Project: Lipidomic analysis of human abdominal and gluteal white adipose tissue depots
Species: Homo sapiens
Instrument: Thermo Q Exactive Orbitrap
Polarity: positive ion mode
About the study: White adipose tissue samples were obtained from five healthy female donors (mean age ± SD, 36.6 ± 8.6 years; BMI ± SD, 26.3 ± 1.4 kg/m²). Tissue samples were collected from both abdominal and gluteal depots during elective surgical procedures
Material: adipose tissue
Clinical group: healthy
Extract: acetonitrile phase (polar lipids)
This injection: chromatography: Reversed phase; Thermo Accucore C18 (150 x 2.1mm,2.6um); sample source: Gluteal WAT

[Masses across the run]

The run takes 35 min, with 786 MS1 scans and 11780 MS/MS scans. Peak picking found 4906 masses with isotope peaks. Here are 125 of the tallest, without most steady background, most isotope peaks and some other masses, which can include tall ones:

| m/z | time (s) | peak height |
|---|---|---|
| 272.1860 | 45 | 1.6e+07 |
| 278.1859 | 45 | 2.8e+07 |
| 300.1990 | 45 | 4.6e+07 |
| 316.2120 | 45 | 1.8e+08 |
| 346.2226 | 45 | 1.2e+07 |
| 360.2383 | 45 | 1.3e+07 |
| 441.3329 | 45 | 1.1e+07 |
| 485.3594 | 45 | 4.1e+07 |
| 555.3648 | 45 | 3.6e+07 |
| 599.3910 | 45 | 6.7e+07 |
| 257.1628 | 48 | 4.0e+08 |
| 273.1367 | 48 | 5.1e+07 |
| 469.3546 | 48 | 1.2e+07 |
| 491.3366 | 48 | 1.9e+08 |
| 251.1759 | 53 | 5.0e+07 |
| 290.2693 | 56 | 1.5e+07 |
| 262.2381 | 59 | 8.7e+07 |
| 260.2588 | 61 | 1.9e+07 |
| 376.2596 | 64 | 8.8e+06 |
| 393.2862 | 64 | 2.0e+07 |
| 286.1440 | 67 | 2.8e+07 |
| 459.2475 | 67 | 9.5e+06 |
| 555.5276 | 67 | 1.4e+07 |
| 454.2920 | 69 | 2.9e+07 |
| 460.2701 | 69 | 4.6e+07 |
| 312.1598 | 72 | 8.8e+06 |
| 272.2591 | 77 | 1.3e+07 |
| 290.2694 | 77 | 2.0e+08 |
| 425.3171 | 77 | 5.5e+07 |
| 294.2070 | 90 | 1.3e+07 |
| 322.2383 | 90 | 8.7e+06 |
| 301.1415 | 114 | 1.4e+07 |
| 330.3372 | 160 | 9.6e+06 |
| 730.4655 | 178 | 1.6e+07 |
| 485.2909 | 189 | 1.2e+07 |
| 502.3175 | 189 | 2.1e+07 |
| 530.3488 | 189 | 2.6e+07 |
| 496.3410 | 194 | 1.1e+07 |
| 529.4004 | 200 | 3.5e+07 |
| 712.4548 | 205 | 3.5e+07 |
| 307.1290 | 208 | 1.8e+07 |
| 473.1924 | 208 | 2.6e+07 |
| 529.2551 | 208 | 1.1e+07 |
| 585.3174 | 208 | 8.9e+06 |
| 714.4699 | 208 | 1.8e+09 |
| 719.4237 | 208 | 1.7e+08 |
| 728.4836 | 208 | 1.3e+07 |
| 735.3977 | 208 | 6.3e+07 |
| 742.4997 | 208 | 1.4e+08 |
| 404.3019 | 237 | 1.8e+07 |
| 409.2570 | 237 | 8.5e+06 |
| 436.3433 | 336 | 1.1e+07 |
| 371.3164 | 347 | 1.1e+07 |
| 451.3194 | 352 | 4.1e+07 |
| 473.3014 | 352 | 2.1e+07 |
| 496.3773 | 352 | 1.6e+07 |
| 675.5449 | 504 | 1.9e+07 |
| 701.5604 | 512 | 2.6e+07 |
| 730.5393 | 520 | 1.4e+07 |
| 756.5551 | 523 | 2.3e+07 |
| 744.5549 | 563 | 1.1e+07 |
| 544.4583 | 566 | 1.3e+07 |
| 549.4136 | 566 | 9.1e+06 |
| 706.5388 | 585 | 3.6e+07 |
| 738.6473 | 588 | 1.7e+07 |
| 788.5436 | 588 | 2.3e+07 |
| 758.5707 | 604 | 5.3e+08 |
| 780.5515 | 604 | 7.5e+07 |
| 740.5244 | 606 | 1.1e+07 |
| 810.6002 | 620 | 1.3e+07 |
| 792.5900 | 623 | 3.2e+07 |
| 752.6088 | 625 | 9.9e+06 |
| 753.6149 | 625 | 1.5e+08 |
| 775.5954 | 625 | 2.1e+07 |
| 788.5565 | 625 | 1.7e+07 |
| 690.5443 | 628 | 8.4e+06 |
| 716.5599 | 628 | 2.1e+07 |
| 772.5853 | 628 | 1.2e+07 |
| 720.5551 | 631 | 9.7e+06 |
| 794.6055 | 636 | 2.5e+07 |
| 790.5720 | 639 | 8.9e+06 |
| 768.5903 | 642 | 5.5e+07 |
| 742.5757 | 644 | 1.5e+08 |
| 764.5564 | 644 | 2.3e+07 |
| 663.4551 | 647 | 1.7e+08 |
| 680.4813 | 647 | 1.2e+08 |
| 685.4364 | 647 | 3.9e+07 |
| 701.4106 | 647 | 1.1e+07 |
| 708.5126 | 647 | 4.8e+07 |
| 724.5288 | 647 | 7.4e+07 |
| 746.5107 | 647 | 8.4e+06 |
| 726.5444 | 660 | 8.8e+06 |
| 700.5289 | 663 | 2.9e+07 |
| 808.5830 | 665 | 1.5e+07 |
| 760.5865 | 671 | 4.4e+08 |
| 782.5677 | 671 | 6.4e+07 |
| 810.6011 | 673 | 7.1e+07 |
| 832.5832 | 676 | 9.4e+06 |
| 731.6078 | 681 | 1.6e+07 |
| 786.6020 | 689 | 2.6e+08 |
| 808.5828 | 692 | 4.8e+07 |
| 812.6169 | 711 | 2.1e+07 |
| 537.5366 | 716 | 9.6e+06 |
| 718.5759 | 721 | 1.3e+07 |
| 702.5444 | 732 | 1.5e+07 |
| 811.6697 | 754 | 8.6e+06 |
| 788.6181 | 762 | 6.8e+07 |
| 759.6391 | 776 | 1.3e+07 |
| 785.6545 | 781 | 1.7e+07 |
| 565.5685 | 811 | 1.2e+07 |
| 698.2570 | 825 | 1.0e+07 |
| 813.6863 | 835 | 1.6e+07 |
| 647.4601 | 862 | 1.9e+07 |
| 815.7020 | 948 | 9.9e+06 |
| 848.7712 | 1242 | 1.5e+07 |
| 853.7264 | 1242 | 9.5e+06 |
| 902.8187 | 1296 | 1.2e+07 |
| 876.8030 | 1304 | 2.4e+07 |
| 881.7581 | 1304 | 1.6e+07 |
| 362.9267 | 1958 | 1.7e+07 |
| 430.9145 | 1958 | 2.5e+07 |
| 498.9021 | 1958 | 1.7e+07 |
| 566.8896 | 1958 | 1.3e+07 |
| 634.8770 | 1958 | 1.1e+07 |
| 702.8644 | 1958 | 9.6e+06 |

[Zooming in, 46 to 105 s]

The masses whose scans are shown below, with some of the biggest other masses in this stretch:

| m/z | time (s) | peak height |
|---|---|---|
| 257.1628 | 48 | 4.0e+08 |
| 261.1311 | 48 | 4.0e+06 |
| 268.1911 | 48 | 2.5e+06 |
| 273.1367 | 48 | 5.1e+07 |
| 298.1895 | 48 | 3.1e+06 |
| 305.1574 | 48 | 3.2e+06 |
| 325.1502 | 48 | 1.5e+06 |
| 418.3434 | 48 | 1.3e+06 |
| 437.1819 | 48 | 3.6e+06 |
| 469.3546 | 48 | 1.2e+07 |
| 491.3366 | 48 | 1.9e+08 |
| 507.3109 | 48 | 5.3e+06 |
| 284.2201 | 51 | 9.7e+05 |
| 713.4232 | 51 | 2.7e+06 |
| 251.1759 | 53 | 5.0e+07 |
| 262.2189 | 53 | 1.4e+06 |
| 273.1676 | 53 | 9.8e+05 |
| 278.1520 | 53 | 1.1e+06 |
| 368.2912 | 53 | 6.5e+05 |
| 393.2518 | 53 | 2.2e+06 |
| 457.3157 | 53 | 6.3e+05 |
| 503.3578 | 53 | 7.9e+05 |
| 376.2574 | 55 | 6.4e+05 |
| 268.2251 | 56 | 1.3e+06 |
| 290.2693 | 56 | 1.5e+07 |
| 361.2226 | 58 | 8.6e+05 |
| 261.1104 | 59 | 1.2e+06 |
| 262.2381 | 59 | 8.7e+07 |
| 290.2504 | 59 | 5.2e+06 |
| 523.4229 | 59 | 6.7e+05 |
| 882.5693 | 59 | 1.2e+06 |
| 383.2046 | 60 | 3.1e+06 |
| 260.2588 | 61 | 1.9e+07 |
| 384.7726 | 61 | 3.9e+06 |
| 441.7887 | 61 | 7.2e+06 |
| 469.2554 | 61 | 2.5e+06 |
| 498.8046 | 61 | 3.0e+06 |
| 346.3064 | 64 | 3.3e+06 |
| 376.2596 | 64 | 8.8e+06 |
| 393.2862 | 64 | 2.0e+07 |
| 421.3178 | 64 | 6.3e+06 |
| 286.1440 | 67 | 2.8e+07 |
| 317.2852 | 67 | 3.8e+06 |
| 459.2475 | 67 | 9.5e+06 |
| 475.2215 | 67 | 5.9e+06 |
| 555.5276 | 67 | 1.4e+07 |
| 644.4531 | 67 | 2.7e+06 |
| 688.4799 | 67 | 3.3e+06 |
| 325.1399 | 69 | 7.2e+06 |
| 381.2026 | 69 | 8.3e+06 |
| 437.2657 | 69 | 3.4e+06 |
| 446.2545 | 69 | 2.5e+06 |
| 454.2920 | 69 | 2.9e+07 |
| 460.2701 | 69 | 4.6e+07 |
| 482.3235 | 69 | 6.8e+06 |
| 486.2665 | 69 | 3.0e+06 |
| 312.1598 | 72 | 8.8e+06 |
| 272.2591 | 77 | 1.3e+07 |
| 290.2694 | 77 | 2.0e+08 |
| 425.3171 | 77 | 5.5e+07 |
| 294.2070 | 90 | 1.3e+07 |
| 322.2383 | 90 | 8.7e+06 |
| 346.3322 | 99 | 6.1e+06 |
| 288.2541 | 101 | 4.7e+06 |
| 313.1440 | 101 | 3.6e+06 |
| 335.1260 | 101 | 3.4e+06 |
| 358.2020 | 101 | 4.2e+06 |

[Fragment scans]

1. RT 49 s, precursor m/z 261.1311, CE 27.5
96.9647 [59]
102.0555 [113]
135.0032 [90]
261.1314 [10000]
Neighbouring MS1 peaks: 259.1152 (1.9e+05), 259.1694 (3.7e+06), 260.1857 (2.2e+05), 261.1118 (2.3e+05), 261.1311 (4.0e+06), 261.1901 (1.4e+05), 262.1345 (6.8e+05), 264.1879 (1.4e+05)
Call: Ion formula probably C10H22NaO6+. A better scan would help confirm this.

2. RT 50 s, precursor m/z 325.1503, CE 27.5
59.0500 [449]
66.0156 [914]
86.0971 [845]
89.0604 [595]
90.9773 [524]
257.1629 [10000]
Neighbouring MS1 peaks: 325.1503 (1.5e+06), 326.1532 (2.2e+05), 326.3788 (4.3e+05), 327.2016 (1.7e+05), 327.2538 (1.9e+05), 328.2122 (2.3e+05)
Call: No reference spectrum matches. No formula scored well. By mass alone: 89.0604 C4H9O2+, 86.0971 C5H12N+.

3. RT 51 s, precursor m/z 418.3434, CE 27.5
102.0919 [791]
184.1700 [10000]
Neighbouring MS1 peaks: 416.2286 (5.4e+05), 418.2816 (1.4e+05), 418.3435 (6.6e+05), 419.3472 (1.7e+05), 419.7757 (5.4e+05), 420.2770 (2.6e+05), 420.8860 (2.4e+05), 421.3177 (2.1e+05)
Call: Ion formula probably C25H44N3O2+.
Fragment ions: 102.0919 C5H12NO+; 184.1700 C11H22NO+

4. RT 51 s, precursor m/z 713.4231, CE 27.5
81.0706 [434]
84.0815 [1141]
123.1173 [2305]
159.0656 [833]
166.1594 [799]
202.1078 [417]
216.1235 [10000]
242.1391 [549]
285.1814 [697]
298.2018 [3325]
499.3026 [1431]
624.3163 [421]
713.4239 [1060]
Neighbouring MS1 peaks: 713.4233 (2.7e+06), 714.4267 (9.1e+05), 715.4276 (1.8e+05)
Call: Ion formula probably C36H61N2O12+.
Fragment ions: 81.0706 C6H9+; 84.0815 C5H10N+; 123.1173 C9H15+; 159.0656 C7H11O4+; 166.1594 C11H20N+; 202.1078 C9H16NO4+; 216.1235 C10H18NO4+; 242.1391 C12H20NO4+; 285.1814 C14H25N2O4+; 298.2018 C16H28NO4+; 499.3026 C25H43N2O8+; 713.4239 precursor

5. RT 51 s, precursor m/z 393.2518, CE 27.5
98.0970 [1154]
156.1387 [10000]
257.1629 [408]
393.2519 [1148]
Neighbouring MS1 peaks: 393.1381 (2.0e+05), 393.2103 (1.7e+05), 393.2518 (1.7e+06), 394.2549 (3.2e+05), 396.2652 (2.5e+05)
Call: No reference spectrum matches. Formula candidates: C18H38N2O5P+, score 0.19. By mass alone: 156.1387 C9H18NO+, 98.0970 C6H12N+.

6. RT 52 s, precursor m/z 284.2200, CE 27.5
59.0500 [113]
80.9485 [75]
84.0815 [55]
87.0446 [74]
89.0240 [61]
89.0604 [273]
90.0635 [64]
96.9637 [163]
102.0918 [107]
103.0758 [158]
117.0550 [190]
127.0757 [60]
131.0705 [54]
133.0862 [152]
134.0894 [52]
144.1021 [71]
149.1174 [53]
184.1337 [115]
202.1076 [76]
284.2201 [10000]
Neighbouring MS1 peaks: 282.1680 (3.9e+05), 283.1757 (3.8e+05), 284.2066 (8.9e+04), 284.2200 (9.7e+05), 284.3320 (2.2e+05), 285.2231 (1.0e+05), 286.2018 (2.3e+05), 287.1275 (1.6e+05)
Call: [M+Na]+ of C14H31NO3; best candidate, uncertain: 2-[2-(2-hydroxyethoxy)ethyl-octylamino]ethanol, CCCCCCCCN(CCO)CCOCCO. Likely class: Organonitrogen compounds. This ion alone may not settle the call.
Fragment ions: 59.0500 C3H7O+; 84.0815 C5H10N+; 87.0446 C4H7O2+; 89.0240 C3H5O3+; 102.0918 C5H12NO+; 103.0758 C5H11O2+; 117.0550 C5H9O3+; 127.0757 C7H11O2+; 131.0705 C6H11O3+; 144.1021 C7H14NO2+; 149.1174 C7H17O3+; 284.2201 precursor

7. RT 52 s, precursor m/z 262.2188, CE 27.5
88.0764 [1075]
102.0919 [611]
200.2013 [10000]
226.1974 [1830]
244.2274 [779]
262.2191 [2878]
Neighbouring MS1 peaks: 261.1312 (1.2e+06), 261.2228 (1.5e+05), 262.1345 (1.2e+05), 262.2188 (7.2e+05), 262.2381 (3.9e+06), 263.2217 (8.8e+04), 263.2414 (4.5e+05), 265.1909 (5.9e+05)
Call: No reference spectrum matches. No formula scored well. By mass alone: 102.0919 C5H12NO+, 88.0764 C4H10NO+. The spectrum may be mixed.

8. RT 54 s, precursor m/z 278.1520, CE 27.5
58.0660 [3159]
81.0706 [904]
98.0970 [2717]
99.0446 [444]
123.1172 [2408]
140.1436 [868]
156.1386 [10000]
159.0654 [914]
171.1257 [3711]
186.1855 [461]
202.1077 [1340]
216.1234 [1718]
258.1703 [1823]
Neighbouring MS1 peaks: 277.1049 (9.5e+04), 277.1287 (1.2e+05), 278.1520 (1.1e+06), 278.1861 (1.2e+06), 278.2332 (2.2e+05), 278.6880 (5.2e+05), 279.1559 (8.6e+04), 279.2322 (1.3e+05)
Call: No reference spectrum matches. No formula scored well. By mass alone: 156.1386 C9H18NO+, 140.1436 C9H18N+, 123.1172 C9H15+, 98.0970 C6H12N+, 81.0706 C6H9+. The spectrum may be mixed.

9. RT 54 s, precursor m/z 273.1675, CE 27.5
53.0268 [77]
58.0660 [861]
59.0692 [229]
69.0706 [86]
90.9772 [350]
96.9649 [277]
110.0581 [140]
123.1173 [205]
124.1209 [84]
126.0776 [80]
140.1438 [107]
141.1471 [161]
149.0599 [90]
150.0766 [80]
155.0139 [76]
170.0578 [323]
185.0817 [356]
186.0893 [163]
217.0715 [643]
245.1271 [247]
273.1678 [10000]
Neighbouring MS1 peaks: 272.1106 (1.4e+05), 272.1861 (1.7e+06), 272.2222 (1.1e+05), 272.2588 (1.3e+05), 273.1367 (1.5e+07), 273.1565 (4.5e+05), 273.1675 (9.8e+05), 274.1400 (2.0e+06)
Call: The ion is C12H26NaO5+. This ion alone may not settle the call. The spectrum may be mixed.

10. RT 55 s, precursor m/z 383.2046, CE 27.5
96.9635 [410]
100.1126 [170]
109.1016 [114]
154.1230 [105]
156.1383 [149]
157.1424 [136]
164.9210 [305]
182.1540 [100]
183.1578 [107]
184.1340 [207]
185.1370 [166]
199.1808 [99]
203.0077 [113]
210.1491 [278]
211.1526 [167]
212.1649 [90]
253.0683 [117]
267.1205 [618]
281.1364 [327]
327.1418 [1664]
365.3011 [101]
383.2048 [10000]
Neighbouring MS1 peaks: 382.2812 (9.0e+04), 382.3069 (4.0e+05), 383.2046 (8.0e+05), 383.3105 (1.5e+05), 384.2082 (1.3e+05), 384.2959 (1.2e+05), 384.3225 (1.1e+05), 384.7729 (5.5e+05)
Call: [M+Na]+ of C18H32O7; best candidate, uncertain: Tributyl citrate, CCCCOC(=O)CC(O)(CC(=O)OCCCC)C(=O)OCCCC. Likely class: Carboxylic acids and derivatives.
Fragment ions: 109.1016 C8H13+; 253.0683 C10H14NaO6+; 267.1205 C12H20NaO5+; 281.1364 C13H22NaO5+; 327.1418 C14H24NaO7+ (C4H8 lost); 383.2048 precursor
Ranked candidates for C18H32O7 [M+Na]+: Tributyl citrate, CCCCOC(=O)CC(O)(CC(=O)OCCCC)C(=O)OCCCC 0.56; tris(2-methylpropyl) 2-hydroxypropane-1,2,3-tricarboxylate, CC(C)COC(=O)CC(O)(CC(=O)OCC(C)C)C(=O)OCC(C)C 0.03; something else 0.41

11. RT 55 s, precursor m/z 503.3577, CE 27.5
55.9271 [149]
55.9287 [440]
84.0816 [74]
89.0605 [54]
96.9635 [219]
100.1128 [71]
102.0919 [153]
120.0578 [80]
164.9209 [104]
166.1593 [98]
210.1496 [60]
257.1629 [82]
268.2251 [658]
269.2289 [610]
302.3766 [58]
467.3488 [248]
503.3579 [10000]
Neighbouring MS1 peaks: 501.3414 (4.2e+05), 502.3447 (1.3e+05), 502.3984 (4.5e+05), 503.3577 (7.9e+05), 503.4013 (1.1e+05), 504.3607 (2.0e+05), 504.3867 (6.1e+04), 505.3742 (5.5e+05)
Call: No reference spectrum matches. No formula scored well. By mass alone: 166.1593 C11H20N+, 102.0919 C5H12NO+, 100.1128 C6H14N+, 89.0605 C4H9O2+, 84.0816 C5H10N+.

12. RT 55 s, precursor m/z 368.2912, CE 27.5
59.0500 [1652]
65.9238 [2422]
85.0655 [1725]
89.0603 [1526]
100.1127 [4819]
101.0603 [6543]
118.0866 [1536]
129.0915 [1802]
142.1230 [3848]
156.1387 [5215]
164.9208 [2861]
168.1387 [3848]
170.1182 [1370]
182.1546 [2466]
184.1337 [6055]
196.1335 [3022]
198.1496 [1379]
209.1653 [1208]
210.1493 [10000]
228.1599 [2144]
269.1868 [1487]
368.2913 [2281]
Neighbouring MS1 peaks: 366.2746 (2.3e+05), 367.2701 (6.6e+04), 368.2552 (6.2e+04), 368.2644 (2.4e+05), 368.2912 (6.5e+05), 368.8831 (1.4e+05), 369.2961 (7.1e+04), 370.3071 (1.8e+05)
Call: Ion C20H38N3O3+; neutral C20H37N3O3, RDBE 4; structure open.
Fragment ions: 59.0500 C3H7O+; 85.0655 C5H9O+; 100.1127 C6H14N+; 101.0603 C5H9O2+; 118.0866 C5H12NO2+; 129.0915 C7H13O2+; 142.1230 C8H16NO+; 156.1387 C9H18NO+; 168.1387 C10H18NO+; 170.1182 C9H16NO2+; 182.1546 C11H20NO+; 184.1337 C10H18NO2+; 196.1335 C11H18NO2+; 198.1496 C11H20NO2+; 209.1653 C12H21N2O+; 210.1493 C12H20NO2+; 228.1599 C12H22NO3+; 269.1868 C14H25N2O3+ (C6H13N lost); 368.2913 precursor

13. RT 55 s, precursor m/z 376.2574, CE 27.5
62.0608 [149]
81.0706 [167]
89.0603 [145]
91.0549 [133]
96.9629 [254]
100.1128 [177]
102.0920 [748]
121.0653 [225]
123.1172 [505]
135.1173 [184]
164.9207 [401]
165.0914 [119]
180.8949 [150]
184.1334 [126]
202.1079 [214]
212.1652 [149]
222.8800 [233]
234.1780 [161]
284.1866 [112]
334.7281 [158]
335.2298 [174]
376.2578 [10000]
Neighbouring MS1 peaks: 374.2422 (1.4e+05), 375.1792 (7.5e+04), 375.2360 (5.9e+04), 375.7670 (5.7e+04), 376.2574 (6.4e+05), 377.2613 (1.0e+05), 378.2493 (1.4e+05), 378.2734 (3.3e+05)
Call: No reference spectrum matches. No formula scored well. By mass alone: 135.1173 C10H15+, 123.1172 C9H15+, 121.0653 C8H9O+, 102.0920 C5H12NO+, 100.1128 C6H14N+, 91.0549 C7H7+, 89.0603 C4H9O2+, 81.0706 C6H9+, 62.0608 C2H8NO+.

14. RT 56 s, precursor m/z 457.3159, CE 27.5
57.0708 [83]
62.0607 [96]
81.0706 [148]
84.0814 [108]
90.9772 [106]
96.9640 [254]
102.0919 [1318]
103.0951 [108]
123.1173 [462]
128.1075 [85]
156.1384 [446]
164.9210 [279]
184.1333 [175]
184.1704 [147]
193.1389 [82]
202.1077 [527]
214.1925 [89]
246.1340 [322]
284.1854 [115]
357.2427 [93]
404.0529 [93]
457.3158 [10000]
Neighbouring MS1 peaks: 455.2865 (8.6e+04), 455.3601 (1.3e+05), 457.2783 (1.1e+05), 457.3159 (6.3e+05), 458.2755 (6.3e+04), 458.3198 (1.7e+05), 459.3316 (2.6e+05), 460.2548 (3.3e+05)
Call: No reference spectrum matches. Formula candidates: C24H42N4NaO3+, score 0.13. By mass alone: 128.1075 C7H14NO+, 123.1173 C9H15+, 102.0919 C5H12NO+, 84.0814 C5H10N+, 81.0706 C6H9+, 62.0607 C2H8NO+.

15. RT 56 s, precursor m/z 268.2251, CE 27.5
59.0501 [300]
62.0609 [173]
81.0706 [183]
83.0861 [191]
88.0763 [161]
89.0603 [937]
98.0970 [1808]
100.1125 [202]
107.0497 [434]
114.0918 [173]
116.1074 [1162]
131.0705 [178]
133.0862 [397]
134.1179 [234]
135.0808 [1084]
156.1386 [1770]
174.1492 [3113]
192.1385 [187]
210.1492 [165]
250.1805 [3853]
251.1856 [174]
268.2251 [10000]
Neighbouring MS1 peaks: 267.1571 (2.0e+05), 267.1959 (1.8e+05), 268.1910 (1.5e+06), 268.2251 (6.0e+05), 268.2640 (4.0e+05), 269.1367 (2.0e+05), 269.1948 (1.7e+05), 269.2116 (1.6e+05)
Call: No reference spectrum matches. No formula scored well. By mass alone: 174.1492 C9H20NO2+, 134.1179 C6H16NO2+, 116.1074 C6H14NO+, 100.1125 C6H14N+, 89.0603 C4H9O2+. The spectrum may be mixed.

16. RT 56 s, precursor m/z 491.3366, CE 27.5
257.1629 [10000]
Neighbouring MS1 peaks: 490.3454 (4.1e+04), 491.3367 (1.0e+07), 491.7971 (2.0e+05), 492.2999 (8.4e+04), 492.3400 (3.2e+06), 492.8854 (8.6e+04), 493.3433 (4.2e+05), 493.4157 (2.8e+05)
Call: Ion formula probably C28H44N4NaO2+.
Fragment ions: 257.1629 C14H22N2NaO+

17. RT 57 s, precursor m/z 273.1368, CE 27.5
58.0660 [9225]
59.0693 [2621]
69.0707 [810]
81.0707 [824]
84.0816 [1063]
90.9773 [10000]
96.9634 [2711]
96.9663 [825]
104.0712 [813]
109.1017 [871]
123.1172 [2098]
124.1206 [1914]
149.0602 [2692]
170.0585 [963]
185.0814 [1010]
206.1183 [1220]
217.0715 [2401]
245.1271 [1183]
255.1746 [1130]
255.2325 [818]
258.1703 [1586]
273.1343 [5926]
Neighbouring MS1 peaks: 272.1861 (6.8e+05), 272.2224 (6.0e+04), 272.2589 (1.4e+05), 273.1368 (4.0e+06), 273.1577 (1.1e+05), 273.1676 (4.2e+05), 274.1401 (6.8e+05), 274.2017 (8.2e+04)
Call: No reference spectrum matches. No formula scored well. By mass alone: 123.1172 C9H15+, 109.1017 C8H13+, 104.0712 C4H10NO2+, 84.0816 C5H10N+, 81.0707 C6H9+.

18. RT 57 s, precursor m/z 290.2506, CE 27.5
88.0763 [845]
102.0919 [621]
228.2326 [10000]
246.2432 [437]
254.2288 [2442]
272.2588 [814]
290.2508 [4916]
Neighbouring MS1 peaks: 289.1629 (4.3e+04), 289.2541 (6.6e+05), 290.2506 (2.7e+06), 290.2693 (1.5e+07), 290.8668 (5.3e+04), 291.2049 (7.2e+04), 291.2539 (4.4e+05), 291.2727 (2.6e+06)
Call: Ion formula probably C16H34NO3+. The selected precursor is its M+2 isotope peak. The spectrum may be mixed.

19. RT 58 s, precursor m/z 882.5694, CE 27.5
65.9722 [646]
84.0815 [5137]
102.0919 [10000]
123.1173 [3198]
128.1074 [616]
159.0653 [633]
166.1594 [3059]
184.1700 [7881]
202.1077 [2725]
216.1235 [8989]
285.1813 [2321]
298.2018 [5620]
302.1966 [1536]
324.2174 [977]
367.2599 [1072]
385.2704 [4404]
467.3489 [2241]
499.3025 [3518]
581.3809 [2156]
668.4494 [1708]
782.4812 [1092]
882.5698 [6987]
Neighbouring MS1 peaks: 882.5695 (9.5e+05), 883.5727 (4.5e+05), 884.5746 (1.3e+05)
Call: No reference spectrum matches. No formula scored well. By mass alone: 166.1594 C11H20N+, 128.1074 C7H14NO+, 123.1173 C9H15+, 102.0919 C5H12NO+, 84.0815 C5H10N+.

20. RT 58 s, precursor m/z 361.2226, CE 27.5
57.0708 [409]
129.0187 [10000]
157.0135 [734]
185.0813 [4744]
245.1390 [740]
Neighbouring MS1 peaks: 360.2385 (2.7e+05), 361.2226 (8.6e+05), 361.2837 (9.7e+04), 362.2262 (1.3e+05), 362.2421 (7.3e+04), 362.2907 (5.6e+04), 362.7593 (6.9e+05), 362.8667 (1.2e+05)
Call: Putatively Tributyl citrate (C18H32O7, [M+H]+): O(CCCC)C(=O)CC(O)(CC(=O)OCCCC)C(=O)OCCCC. (Carboxylic acids and derivatives).
Fragment ions: 57.0708 C4H9+; 129.0187 C5H5O4+; 157.0135 C6H5O5+; 185.0813 C9H13O4+

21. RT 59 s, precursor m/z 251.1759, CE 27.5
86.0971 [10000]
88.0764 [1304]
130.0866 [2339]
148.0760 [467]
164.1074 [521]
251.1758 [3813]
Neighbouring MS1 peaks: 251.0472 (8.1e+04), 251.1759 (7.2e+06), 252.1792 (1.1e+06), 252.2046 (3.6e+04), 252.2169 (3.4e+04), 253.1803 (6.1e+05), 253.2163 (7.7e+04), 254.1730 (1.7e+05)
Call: [M+H]+ of Lidocaine-N-Oxide (C14H22N2O2); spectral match. CC[N+]([O-])(CC)CC(=O)Nc1c(C)cccc1C. Class: Carboxylic acids and derivatives.
Fragment ions: 86.0971 C5H12N+; 88.0764 C4H10NO+; 130.0866 C6H12NO2+; 148.0760 C9H10NO+; 164.1074 C10H14NO+ (C4H9NO lost); 251.1758 precursor

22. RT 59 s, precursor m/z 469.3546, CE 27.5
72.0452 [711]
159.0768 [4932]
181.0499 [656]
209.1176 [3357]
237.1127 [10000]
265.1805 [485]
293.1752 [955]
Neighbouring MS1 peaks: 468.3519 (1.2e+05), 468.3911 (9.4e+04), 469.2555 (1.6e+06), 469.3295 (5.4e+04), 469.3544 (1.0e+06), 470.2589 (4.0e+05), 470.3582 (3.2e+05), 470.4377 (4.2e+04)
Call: Comes out with scan 16, and together they fit one molecule, C28H44N4O2, as [M+Na]+ there and [M+H]+ here. So this ion is probably C28H45N4O2+.

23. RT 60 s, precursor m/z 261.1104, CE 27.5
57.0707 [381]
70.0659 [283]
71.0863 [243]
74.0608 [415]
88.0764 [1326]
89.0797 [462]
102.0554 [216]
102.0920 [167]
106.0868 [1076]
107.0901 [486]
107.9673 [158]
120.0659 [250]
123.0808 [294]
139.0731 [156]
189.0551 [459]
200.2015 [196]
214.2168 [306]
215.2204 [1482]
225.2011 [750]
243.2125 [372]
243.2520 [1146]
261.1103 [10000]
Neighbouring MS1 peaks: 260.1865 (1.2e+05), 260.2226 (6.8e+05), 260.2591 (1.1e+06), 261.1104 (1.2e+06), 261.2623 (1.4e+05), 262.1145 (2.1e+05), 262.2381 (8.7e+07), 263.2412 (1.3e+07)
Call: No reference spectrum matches. No formula scored well. By mass alone: 123.0808 C8H11O+, 120.0659 C4H10NO3+, 106.0868 C4H12NO2+, 102.0920 C5H12NO+, 102.0554 C4H8NO2+, 88.0764 C4H10NO+, 74.0608 C3H8NO+, 71.0863 C5H11+, 70.0659 C4H8N+.

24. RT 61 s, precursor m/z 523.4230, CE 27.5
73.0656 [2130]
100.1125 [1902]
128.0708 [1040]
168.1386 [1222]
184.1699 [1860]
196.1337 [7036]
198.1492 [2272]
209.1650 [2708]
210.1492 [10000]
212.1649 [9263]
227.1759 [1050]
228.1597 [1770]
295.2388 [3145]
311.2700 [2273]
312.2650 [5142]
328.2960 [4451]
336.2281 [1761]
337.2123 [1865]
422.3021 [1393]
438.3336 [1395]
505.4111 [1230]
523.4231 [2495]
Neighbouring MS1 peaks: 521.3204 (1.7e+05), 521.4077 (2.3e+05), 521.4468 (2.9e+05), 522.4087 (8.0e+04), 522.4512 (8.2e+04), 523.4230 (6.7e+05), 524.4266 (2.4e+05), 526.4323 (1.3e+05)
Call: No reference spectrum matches. Formula candidates: C29H55N4O4+, score 0.36. By mass alone: 168.1386 C10H18NO+, 128.0708 C6H10NO2+, 100.1125 C6H14N+, 73.0656 C4H9O+.

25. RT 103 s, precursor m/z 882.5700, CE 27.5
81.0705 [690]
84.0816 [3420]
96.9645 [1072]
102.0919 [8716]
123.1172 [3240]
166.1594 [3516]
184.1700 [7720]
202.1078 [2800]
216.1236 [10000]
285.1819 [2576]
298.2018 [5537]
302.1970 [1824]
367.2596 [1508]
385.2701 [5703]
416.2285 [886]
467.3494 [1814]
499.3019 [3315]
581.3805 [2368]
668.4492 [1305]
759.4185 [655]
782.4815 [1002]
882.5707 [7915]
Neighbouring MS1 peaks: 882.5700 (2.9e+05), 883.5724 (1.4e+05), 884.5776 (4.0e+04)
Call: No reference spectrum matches. No formula scored well. By mass alone: 166.1594 C11H20N+, 123.1172 C9H15+, 102.0919 C5H12NO+, 84.0816 C5H10N+, 81.0705 C6H9+.

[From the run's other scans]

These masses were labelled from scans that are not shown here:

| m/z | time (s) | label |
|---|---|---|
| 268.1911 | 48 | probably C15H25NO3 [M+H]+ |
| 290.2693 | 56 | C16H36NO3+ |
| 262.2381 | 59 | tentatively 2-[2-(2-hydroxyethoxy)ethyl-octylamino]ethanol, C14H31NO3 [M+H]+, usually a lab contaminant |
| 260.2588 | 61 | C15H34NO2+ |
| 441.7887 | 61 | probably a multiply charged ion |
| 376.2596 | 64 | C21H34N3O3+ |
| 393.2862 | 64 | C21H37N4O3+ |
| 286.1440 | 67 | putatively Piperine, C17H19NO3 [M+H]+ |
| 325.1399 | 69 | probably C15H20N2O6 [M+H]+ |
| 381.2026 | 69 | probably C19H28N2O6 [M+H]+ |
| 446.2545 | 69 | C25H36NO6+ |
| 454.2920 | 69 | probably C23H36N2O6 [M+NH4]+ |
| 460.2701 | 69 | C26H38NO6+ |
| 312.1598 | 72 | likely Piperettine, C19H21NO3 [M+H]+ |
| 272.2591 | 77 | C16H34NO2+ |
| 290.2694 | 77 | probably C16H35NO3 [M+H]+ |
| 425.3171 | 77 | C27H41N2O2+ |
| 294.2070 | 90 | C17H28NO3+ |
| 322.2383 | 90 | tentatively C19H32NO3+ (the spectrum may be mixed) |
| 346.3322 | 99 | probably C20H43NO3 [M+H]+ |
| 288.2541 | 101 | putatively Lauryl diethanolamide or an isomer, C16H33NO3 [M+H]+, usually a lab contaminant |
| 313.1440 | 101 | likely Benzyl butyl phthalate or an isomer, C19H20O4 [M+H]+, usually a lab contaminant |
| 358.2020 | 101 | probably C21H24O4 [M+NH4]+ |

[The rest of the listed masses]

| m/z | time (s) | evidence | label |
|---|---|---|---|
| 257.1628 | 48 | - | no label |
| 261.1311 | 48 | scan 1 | tentatively C10H22NaO6+ |
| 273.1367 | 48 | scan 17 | no label |
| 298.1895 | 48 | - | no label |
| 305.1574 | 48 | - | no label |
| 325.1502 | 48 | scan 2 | no label |
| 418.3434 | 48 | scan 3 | tentatively C25H44N3O2+ |
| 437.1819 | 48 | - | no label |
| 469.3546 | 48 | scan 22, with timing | probably [M+H]+ of the molecule that gives 491.3366 (tentatively C28H44N4O2) |
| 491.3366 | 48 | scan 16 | tentatively C28H44N4NaO2+, which with 469.3546 and 507.3109 fits [M+Na]+ of C28H44N4O2 |
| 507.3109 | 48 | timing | probably [M+K]+ of the molecule that gives 491.3366 (tentatively C28H44N4O2) |
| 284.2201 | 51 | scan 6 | tentatively 2-[2-(2-hydroxyethoxy)ethyl-octylamino]ethanol, C14H31NO3 [M+Na]+, usually a lab contaminant |
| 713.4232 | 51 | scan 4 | tentatively C36H61N2O12+ |
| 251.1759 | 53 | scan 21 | putatively Lidocaine-N-Oxide, C14H22N2O2 [M+H]+ |
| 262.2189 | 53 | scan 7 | no label |
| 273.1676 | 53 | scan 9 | probably C12H26NaO5+ (the spectrum may be mixed) |
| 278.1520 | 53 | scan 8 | no label |
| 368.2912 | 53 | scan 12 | C20H38N3O3+ |
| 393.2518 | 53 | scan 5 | no label |
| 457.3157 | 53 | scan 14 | no label |
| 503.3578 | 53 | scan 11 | no label |
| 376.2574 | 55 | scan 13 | no label |
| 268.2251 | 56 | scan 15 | no label |
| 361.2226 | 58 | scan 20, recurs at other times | putatively Tributyl citrate, C18H32O7 [M+H]+, usually a lab contaminant (perhaps background, or a peak's tail) |
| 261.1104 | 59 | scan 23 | no label |
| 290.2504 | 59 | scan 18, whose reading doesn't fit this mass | no label |
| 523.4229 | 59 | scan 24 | no label |
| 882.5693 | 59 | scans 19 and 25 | no label |
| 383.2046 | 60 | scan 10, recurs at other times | tentatively Tributyl citrate, C18H32O7 [M+Na]+, usually a lab contaminant (perhaps background, or a peak's tail) |
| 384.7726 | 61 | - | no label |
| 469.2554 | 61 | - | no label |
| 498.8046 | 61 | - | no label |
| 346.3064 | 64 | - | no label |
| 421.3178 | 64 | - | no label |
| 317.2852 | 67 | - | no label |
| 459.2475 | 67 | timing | probably [M+Na]+ of the molecule that gives 454.2920 (C23H36N2O6) |
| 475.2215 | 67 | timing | probably [M+K]+ of the molecule that gives 454.2920 (C23H36N2O6) |
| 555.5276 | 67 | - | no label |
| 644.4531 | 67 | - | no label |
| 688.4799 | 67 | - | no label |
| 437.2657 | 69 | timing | probably [M+H]+ of the molecule that gives 454.2920 (C23H36N2O6) |
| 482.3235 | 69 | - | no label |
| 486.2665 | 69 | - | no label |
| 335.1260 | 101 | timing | probably [M+Na]+ of the molecule that gives 313.1440 (likely Benzyl butyl phthalate or an isomer), usually a lab contaminant |

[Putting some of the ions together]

- At 48 s, 3 masses probably come from one molecule, C28H44N4O2: 491.3366 [M+Na]+, 469.3546 [M+H]+ and 507.3109 [M+K]+.
- At 69 s, 4 masses probably come from one molecule, C23H36N2O6: 454.2920 [M+NH4]+, 437.2657 [M+H]+, 459.2475 [M+Na]+ and 475.2215 [M+K]+.
- At 101 s, 2 masses probably come from one molecule, likely Benzyl butyl phthalate or an isomer (C19H20O4), usually a lab contaminant: 313.1440 [M+H]+ and 335.1260 [M+Na]+.